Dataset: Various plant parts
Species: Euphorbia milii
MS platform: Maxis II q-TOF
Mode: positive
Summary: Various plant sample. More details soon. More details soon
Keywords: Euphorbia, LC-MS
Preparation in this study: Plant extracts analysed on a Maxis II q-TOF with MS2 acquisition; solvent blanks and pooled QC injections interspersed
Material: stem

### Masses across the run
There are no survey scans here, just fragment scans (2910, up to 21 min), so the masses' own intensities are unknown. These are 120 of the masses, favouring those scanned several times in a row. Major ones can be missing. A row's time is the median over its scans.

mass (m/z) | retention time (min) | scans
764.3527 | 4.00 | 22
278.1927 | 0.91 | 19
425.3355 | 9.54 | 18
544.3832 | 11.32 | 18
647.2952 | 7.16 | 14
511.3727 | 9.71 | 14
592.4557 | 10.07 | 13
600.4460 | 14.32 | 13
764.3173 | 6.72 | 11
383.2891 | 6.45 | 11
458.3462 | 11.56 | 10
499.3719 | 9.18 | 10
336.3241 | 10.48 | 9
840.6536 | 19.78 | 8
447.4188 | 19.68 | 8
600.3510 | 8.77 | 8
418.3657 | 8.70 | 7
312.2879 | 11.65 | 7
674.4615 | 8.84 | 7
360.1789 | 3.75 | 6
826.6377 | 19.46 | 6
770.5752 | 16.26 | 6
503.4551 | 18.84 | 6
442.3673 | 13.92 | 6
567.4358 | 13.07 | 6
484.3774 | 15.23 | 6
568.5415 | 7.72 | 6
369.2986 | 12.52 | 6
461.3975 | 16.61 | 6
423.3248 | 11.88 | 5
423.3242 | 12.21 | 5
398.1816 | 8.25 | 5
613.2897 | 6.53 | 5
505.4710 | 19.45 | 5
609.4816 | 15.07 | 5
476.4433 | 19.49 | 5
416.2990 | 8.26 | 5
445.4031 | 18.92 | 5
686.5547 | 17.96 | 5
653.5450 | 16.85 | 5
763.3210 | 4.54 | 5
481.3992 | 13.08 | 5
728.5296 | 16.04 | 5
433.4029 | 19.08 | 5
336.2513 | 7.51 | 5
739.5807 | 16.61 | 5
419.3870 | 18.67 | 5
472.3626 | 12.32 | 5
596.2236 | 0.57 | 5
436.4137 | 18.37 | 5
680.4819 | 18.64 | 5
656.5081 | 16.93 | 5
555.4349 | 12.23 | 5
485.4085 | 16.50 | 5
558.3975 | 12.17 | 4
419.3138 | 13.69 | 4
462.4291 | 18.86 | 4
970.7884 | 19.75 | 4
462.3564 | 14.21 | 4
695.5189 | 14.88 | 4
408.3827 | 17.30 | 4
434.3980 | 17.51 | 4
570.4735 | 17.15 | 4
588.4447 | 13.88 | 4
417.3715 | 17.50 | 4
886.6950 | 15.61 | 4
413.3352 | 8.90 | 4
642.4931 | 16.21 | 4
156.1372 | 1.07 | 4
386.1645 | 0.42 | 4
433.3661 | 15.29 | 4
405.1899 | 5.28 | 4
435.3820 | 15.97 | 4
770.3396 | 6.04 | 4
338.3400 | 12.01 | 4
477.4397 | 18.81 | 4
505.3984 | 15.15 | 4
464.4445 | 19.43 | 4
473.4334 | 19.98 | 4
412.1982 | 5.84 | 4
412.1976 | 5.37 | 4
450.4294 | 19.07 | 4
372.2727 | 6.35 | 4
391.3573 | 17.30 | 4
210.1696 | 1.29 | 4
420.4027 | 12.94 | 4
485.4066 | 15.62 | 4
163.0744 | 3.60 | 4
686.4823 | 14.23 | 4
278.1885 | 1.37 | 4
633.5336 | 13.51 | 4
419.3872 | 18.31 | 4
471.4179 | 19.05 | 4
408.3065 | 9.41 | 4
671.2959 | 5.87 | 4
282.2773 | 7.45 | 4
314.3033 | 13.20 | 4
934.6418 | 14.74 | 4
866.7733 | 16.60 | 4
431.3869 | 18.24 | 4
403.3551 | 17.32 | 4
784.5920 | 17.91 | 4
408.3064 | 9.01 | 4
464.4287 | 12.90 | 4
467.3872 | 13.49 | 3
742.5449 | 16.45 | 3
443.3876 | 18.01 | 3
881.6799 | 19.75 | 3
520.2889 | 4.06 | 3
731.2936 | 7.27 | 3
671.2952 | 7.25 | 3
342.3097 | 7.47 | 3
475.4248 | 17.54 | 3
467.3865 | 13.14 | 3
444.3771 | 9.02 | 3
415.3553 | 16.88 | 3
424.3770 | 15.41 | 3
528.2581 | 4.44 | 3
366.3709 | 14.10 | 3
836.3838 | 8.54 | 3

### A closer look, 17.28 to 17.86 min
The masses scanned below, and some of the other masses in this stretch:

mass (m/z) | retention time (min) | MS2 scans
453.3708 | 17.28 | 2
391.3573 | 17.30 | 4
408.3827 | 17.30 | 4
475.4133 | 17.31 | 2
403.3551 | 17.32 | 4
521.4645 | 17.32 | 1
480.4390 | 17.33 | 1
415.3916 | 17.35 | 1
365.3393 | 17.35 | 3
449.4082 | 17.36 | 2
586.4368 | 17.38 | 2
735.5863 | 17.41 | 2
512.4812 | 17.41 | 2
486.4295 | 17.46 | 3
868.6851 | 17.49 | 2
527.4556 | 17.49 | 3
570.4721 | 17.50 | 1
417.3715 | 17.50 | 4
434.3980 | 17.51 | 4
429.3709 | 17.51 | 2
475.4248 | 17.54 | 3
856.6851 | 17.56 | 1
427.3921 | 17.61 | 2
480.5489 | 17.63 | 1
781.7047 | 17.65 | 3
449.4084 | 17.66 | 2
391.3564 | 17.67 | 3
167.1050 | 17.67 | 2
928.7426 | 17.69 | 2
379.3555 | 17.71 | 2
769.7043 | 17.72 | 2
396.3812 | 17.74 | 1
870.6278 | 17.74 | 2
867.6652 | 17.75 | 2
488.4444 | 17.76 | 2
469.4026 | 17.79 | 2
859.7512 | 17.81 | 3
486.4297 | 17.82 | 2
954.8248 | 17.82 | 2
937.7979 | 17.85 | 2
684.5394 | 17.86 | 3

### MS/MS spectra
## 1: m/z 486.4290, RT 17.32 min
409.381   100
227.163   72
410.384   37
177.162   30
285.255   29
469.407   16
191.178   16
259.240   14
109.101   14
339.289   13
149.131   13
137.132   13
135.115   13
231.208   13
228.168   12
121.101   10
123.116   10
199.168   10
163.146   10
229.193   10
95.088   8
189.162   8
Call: Ion C32H56NO2+, likely [M+NH4]+ of C32H52O2; structure open. Confidence 0.91. Class: Prenol lipids.
Peaks: 469.407 = C32H53O2+ (loss of NH3); 409.381 = C30H49+ (loss of C2H7NO2); 285.255 = C21H33+; 259.240 = C19H31+; 229.193 = C17H25+; 199.168 = C12H23O2+; 191.178 = C14H23+; 189.162 = C14H21+; 177.162 = C13H21+; 163.146 = C12H19+; 149.131 = C11H17+; 137.132 = C10H17+; 135.115 = C10H15+; 123.116 = C9H15+; 121.101 = C9H13+; 109.101 = C8H13+

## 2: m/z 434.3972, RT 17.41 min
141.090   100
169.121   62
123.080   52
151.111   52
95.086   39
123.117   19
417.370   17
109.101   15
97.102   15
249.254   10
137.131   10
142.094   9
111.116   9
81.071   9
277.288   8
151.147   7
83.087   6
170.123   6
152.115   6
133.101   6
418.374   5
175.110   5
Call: Ion C28H52NO2+, likely [M+NH4]+ of C28H48O2; structure open. Confidence 0.83.
Peaks: 417.370 = C28H49O2+ (loss of NH3); 277.288 = C20H37+; 175.110 = C12H15O+; 169.121 = C10H17O2+; 151.147 = C11H19+; 151.111 = C10H15O+; 141.090 = C8H13O2+; 137.131 = C10H17+; 133.101 = C10H13+; 123.117 = C9H15+; 123.080 = C8H11O+; 111.116 = C8H15+; 109.101 = C8H13+; 97.102 = C7H13+; 95.086 = C7H11+; 83.087 = C6H11+; 81.071 = C6H9+

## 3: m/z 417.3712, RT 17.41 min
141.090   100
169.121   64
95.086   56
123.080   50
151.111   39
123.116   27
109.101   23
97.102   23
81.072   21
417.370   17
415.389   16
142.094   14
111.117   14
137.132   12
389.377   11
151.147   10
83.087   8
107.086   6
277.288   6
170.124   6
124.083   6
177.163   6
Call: Comes out with scan 2, and together they fit one molecule, C28H48O2, as [M+NH4]+ there and [M+H]+ here. That would make the ion C28H49O2+.
Peaks: 417.370 = C28H49O2+ precursor; 389.377 = C27H49O+ (loss of CO); 277.288 = C20H37+; 177.163 = C13H21+; 169.121 = C10H17O2+; 151.147 = C11H19+; 151.111 = C10H15O+; 141.090 = C8H13O2+; 137.132 = C10H17+; 123.116 = C9H15+; 123.080 = C8H11O+; 111.117 = C8H15+; 109.101 = C8H13+; 107.086 = C8H11+; 97.102 = C7H13+; 95.086 = C7H11+

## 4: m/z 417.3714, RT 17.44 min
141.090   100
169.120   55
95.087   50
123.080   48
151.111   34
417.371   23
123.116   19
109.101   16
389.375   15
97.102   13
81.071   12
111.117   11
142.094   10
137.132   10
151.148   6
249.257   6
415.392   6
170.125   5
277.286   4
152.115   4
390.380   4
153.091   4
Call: Elutes with scan 2, and the two masses fit one molecule, C28H48O2, as [M+NH4]+ there and [M+H]+ here. That would make the ion C28H49O2+.
Peaks: 417.371 = C28H49O2+ precursor; 389.375 = C27H49O+ (loss of CO); 277.286 = C20H37+; 249.257 = C18H33+; 169.120 = C10H17O2+; 153.091 = C9H13O2+; 151.148 = C11H19+; 151.111 = C10H15O+; 141.090 = C8H13O2+; 137.132 = C10H17+; 123.116 = C9H15+; 123.080 = C8H11O+; 111.117 = C8H15+; 109.101 = C8H13+; 97.102 = C7H13+; 95.087 = C7H11+; 81.071 = C6H9+

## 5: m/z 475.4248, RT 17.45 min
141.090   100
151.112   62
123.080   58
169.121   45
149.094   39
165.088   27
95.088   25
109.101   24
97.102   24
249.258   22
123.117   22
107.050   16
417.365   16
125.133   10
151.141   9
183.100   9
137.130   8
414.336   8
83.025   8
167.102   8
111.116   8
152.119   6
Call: Composition C30H55N2O2+; not identified further. This ion alone may not settle the call. Confidence 0.96.
Peaks: 249.258 = C18H33+; 169.121 = C10H17O2+; 151.112 = C10H15O+; 141.090 = C8H13O2+; 125.133 = C9H17+; 123.117 = C9H15+; 123.080 = C8H11O+; 111.116 = C8H15+; 109.101 = C8H13+; 107.050 = C7H7O+; 97.102 = C7H13+; 83.025 = C3H3N2O+

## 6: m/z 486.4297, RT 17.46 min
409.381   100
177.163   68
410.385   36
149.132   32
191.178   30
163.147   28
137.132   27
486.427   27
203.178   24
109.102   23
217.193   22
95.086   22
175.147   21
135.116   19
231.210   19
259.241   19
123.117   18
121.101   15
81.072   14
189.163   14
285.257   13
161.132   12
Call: Ion C32H56NO2+, likely [M+NH4]+ of C32H52O2; structure open. Confidence 0.95. Class: Prenol lipids.
Peaks: 486.427 = C32H56NO2+ precursor; 409.381 = C30H49+ (loss of C2H7NO2); 285.257 = C21H33+; 259.241 = C19H31+; 231.210 = C17H27+; 217.193 = C16H25+; 203.178 = C15H23+; 191.178 = C14H23+; 189.163 = C14H21+; 177.163 = C13H21+; 175.147 = C13H19+; 163.147 = C12H19+; 161.132 = C12H17+; 149.132 = C11H17+; 137.132 = C10H17+; 135.116 = C10H15+; 123.117 = C9H15+; 121.101 = C9H13+; 109.102 = C8H13+; 95.086 = C7H11+

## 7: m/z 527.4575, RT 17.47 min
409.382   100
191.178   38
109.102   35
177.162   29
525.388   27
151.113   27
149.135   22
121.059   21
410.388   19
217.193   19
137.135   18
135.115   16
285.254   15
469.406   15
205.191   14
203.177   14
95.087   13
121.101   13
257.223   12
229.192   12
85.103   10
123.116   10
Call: Composition C34H59N2O2+; not identified further. This ion alone may not settle the call. Confidence 0.97.
Peaks: 469.406 = C32H53O2+ (loss of C2H6N2); 205.191 = C10H25N2O2+; 191.178 = C14H23+; 177.162 = C13H21+; 151.113 = C10H15O+; 135.115 = C10H15+; 123.116 = C9H15+; 121.101 = C9H13+; 109.102 = C8H13+; 95.087 = C7H11+; 85.103 = C6H13+

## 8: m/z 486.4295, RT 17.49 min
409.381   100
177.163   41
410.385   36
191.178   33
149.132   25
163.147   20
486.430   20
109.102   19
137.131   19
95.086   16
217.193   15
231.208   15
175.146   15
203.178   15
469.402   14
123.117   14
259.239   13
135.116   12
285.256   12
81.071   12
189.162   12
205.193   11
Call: Ion C32H56NO2+, likely [M+NH4]+ of C32H52O2; structure open. Confidence 0.91. Class: Prenol lipids.
Candidates for C32H52O2 [M+NH4]+, with the chance of each: lupeol acetate, C=C(C)C1CCC2(C)CCC3(C)C(CCC4C5(C)CCC(OC(C)=O)C(C)(C)C5CCC43C)C12 (0.18); taraxasterol acetate, C=C1CCC2(C)CCC3(C)C(CCC4C5(C)CCC(OC(C)=O)C(C)(C)C5CCC43C)C2C1C (0.12); Germanicol acetate, CC(=O)OC1CCC2(C)C(CCC3(C)C2CCC2C4=CC(C)(C)CCC4(C)CCC23C)C1(C)C (0.09); something else (0.61)
Peaks: 486.430 = C32H56NO2+ precursor; 469.402 = C32H53O2+ (loss of NH3); 409.381 = C30H49+ (loss of C2H7NO2); 285.256 = C21H33+; 259.239 = C19H31+; 231.208 = C17H27+; 217.193 = C16H25+; 205.193 = C15H25+; 203.178 = C15H23+; 191.178 = C14H23+; 189.162 = C14H21+; 177.163 = C13H21+; 175.146 = C13H19+; 163.147 = C12H19+; 149.132 = C11H17+; 137.131 = C10H17+; 135.116 = C10H15+; 123.117 = C9H15+; 109.102 = C8H13+; 95.086 = C7H11+; 81.071 = C6H9+

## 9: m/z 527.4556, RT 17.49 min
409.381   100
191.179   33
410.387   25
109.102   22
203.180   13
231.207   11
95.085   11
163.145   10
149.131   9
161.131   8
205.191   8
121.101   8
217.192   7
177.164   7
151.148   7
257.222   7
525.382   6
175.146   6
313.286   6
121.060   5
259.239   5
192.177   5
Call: Composition C34H59N2O2+; not identified further. This ion alone may not settle the call. Confidence 0.96.
Peaks: 257.222 = C14H29N2O2+; 231.207 = C12H27N2O2+; 205.191 = C10H25N2O2+; 203.180 = C15H23+; 191.179 = C14H23+; 177.164 = C13H21+; 175.146 = C13H19+; 163.145 = C7H19N2O2+; 161.131 = C12H17+; 151.148 = C11H19+; 149.131 = C11H17+; 121.101 = C9H13+; 109.102 = C8H13+; 95.085 = C7H11+

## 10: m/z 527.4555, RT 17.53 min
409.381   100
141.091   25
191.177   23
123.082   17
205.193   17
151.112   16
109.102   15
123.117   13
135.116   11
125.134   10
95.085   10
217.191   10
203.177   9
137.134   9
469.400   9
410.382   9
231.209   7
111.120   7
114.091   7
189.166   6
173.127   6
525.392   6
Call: Ion formula probably C34H59N2O2+. This ion alone may not settle the call. Confidence 0.84.
Peaks: 469.400 = C32H53O2+ (loss of C2H6N2); 217.191 = C11H25N2O2+; 173.127 = C8H17N2O2+; 151.112 = C10H15O+; 141.091 = C8H13O2+; 137.134 = C10H17+; 135.116 = C10H15+; 125.134 = C9H17+; 123.117 = C9H15+; 123.082 = C8H11O+; 114.091 = C6H12NO+; 109.102 = C8H13+; 95.085 = C7H11+

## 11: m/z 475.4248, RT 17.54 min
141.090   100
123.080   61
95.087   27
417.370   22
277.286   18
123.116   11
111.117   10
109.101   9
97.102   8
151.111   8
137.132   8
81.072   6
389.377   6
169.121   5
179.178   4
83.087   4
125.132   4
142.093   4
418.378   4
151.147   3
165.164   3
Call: Composition C30H55N2O2+; not identified further. This ion alone may not settle the call. Confidence 0.93.
Peaks: 417.370 = C28H49O2+ (loss of C2H6N2); 389.377 = C27H49O+ (loss of C3H6N2O); 277.286 = C20H37+; 179.178 = C13H23+; 169.121 = C10H17O2+; 151.111 = C10H15O+; 141.090 = C8H13O2+; 137.132 = C10H17+; 123.116 = C9H15+; 123.080 = C8H11O+; 111.117 = C8H15+; 109.101 = C8H13+; 97.102 = C7H13+; 95.087 = C7H11+; 83.087 = C6H11+; 81.072 = C6H9+

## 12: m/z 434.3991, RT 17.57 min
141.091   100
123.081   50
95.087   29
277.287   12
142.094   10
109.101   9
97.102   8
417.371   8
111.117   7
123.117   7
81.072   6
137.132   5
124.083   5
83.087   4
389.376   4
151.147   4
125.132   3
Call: Ion C28H52NO2+, likely [M+NH4]+ of C28H48O2; structure open. Confidence 0.84.
Peaks: 417.371 = C28H49O2+ (loss of NH3); 389.376 = C27H49O+ (loss of CH3NO); 277.287 = C20H37+; 141.091 = C8H13O2+; 137.132 = C10H17+; 123.117 = C9H15+; 123.081 = C8H11O+; 111.117 = C8H15+; 109.101 = C8H13+; 97.102 = C7H13+; 95.087 = C7H11+; 83.087 = C6H11+

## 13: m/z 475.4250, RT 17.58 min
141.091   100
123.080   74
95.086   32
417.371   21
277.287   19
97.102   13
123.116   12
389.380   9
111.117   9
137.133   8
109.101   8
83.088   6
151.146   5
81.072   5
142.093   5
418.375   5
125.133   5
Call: Composition C30H55N2O2+; not identified further. This ion alone may not settle the call. Confidence 0.96.
Peaks: 417.371 = C28H49O2+ (loss of C2H6N2); 389.380 = C27H49O+ (loss of C3H6N2O); 277.287 = C20H37+; 151.146 = C11H19+; 141.091 = C8H13O2+; 137.133 = C10H17+; 125.133 = C9H17+; 123.116 = C9H15+; 123.080 = C8H11O+; 111.117 = C8H15+; 109.101 = C8H13+; 97.102 = C7H13+; 95.086 = C7H11+

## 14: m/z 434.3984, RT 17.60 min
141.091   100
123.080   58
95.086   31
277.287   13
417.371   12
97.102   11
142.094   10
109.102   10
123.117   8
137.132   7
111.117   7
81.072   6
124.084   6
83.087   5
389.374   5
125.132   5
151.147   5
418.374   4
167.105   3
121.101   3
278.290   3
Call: Ion C28H52NO2+, likely [M+NH4]+ of C28H48O2; structure open. Confidence 0.83.
Peaks: 417.371 = C28H49O2+ (loss of NH3); 389.374 = C27H49O+ (loss of CH3NO); 277.287 = C20H37+; 151.147 = C11H19+; 141.091 = C8H13O2+; 137.132 = C10H17+; 125.132 = C9H17+; 123.117 = C9H15+; 123.080 = C8H11O+; 111.117 = C8H15+; 109.102 = C8H13+; 97.102 = C7H13+; 95.086 = C7H11+; 83.087 = C6H11+

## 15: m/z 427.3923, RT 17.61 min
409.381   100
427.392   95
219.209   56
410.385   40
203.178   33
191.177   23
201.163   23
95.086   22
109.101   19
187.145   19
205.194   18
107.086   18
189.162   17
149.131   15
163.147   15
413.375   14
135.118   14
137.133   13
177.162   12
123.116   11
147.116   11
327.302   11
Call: Ion C30H51O+, likely [M+H]+ of C30H50O; structure open. Confidence 0.92. Class: Prenol lipids.
Peaks: 427.392 = C30H51O+ precursor; 413.375 = C29H49O+ (loss of CH2); 409.381 = C30H49+ (loss of H2O); 327.302 = C24H39+; 219.209 = C16H27+; 205.194 = C15H25+; 203.178 = C15H23+; 201.163 = C15H21+; 191.177 = C14H23+; 189.162 = C14H21+; 177.162 = C13H21+; 163.147 = C12H19+; 149.131 = C11H17+; 147.116 = C11H15+; 137.133 = C10H17+; 135.118 = C10H15+; 123.116 = C9H15+; 109.101 = C8H13+; 107.086 = C8H11+; 95.086 = C7H11+

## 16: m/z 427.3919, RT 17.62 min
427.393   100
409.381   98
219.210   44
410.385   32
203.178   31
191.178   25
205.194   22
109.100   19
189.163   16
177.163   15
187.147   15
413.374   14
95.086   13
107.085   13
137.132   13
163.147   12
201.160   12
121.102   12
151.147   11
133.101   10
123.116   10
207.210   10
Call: Composition C30H51O+; not identified further. Confidence 0.99. Class: Prenol lipids.
Peaks: 427.393 = C30H51O+ precursor; 413.374 = C29H49O+ (loss of CH2); 409.381 = C30H49+ (loss of H2O); 219.210 = C16H27+; 207.210 = C15H27+; 205.194 = C15H25+; 203.178 = C15H23+; 191.178 = C14H23+; 189.163 = C14H21+; 187.147 = C14H19+; 177.163 = C13H21+; 163.147 = C12H19+; 151.147 = C11H19+; 137.132 = C10H17+; 133.101 = C10H13+; 123.116 = C9H15+; 121.102 = C9H13+; 109.100 = C8H13+; 107.085 = C8H11+; 95.086 = C7H11+

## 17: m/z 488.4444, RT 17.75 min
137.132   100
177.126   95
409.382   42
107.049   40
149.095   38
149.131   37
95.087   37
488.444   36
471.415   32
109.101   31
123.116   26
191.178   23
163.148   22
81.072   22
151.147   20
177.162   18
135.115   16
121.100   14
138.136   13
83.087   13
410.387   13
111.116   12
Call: The ion is best explained as C32H58NO2+.
Peaks: 488.444 = C32H58NO2+ precursor; 471.415 = C32H55O2+ (loss of NH3); 409.382 = C30H49+; 191.178 = C14H23+; 177.162 = C13H21+; 177.126 = C12H17O+; 163.148 = C12H19+; 151.147 = C11H19+; 149.131 = C11H17+; 149.095 = C10H13O+; 137.132 = C10H17+; 135.115 = C10H15+; 123.116 = C9H15+; 121.100 = C9H13+; 111.116 = C8H15+; 109.101 = C8H13+; 107.049 = C7H7O+; 95.087 = C7H11+; 83.087 = C6H11+

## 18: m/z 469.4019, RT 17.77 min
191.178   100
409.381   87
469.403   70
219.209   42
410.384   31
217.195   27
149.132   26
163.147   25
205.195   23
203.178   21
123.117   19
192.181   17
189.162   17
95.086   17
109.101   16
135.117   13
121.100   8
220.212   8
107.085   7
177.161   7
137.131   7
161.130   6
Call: Composition C32H53O2+; not identified further. Confidence 1.00. Class: Prenol lipids.
Peaks: 469.403 = C32H53O2+ precursor; 409.381 = C30H49+ (loss of C2H4O2); 219.209 = C16H27+; 217.195 = C16H25+; 205.195 = C15H25+; 203.178 = C15H23+; 191.178 = C14H23+; 189.162 = C14H21+; 163.147 = C12H19+; 161.130 = C12H17+; 149.132 = C11H17+; 137.131 = C10H17+; 135.117 = C10H15+; 123.117 = C9H15+; 121.100 = C9H13+; 109.101 = C8H13+; 107.085 = C8H11+; 95.086 = C7H11+

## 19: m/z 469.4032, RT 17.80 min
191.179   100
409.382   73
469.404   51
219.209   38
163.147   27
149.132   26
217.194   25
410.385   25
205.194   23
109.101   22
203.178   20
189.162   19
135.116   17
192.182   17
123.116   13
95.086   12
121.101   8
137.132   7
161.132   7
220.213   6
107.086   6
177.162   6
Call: Composition C32H53O2+; not identified further. Confidence 0.99. Class: Prenol lipids.
Peaks: 469.404 = C32H53O2+ precursor; 409.382 = C30H49+ (loss of C2H4O2); 219.209 = C16H27+; 217.194 = C16H25+; 205.194 = C15H25+; 203.178 = C15H23+; 191.179 = C14H23+; 189.162 = C14H21+; 177.162 = C13H21+; 163.147 = C12H19+; 161.132 = C12H17+; 149.132 = C11H17+; 137.132 = C10H17+; 135.116 = C10H15+; 123.116 = C9H15+; 121.101 = C9H13+; 109.101 = C8H13+; 107.086 = C8H11+; 95.086 = C7H11+

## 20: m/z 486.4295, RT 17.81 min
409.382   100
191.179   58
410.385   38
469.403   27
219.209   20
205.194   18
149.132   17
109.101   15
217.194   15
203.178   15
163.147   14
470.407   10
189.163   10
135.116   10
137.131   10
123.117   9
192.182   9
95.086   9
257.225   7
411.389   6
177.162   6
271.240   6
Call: Level 3: related to the [M+H]+ ion of 6a-Acetoxy-17(21)-hopene, CC(=O)OC1CC2(C)C(CCC3C4(C)CCC(C(C)C)=C4CCC32C)C2(C)CCCC(C)(C)C12, with +H3N (+17.0265 Da). That gives C32H56NO2+. The formula is firmer than the structure.
Peaks: 271.240 = C20H31+; 257.225 = C19H29+; 217.194 = C16H25+; 205.194 = C15H25+; 203.178 = C15H23+; 191.179 = C14H23+; 189.163 = C14H21+; 177.162 = C13H21+; 163.147 = C12H19+; 149.132 = C11H17+; 137.131 = C10H17+; 135.116 = C10H15+; 109.101 = C8H13+

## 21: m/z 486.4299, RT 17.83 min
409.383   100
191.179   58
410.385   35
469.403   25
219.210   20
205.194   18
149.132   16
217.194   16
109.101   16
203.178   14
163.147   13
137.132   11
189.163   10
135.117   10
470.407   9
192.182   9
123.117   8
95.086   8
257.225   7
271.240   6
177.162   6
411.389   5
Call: Ion C32H56NO2+, likely [M+NH4]+ of C32H52O2; structure open. Confidence 0.93. Class: Prenol lipids.
Candidates for C32H52O2 [M+NH4]+, with the chance of each: lupeol acetate, C=C(C)C1CCC2(C)CCC3(C)C(CCC4C5(C)CCC(OC(C)=O)C(C)(C)C5CCC43C)C12 (0.19); taraxasterol acetate, C=C1CCC2(C)CCC3(C)C(CCC4C5(C)CCC(OC(C)=O)C(C)(C)C5CCC43C)C2C1C (0.12); Germanicol acetate, CC(=O)OC1CCC2(C)C(CCC3(C)C2CCC2C4=CC(C)(C)CCC4(C)CCC23C)C1(C)C (0.09); something else (0.60)
Peaks: 469.403 = C32H53O2+ (loss of NH3); 409.383 = C30H49+ (loss of C2H7NO2); 271.240 = C20H31+; 257.225 = C19H29+; 219.210 = C16H27+; 217.194 = C16H25+; 205.194 = C15H25+; 203.178 = C15H23+; 191.179 = C14H23+; 189.163 = C14H21+; 177.162 = C13H21+; 163.147 = C12H19+; 149.132 = C11H17+; 137.132 = C10H17+; 135.117 = C10H15+; 123.117 = C9H15+; 109.101 = C8H13+; 95.086 = C7H11+

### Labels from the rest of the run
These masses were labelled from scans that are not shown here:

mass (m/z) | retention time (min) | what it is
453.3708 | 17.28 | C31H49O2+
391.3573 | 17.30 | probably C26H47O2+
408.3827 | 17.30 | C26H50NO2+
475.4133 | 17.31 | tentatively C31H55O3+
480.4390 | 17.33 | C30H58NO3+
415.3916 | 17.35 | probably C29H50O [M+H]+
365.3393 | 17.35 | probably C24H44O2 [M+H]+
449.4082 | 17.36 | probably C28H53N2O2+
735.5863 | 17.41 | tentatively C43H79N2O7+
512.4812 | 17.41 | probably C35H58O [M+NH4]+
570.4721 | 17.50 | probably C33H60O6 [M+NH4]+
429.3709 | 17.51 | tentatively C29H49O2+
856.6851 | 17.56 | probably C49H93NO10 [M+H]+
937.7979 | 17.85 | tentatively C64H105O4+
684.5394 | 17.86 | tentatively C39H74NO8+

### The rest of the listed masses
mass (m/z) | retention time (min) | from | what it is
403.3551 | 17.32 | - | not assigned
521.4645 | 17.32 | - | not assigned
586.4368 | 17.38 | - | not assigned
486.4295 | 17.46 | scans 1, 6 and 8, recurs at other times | probably C32H52O2 [M+NH4]+ (perhaps background, or a peak's tail)
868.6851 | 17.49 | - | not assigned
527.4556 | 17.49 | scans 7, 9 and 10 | probably C34H59N2O2+
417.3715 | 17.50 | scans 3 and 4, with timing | probably [M+H]+ of the molecule that gives 434.3980 (C28H48O2)
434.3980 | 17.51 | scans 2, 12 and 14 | probably C28H48O2 [M+NH4]+
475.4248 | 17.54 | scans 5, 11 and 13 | probably C30H55N2O2+
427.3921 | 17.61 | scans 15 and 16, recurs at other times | probably C30H50O [M+H]+ (perhaps background, or a peak's tail)
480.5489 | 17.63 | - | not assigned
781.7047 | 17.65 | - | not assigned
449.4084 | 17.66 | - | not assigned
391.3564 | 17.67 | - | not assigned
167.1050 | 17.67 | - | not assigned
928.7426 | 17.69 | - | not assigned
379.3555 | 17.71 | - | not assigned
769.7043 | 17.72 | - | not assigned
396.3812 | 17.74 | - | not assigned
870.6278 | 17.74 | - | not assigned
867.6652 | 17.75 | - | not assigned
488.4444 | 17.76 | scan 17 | C32H58NO2+
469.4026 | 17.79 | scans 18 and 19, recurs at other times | C32H53O2+ (perhaps background, or a peak's tail)
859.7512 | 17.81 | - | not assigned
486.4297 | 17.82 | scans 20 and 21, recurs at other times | probably C32H52O2 [M+NH4]+ (perhaps background, or a peak's tail)
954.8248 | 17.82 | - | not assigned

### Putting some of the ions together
- At 17.51 min, 2 masses probably come from one molecule, C28H48O2: 434.3980 [M+NH4]+ and 417.3715 [M+H]+.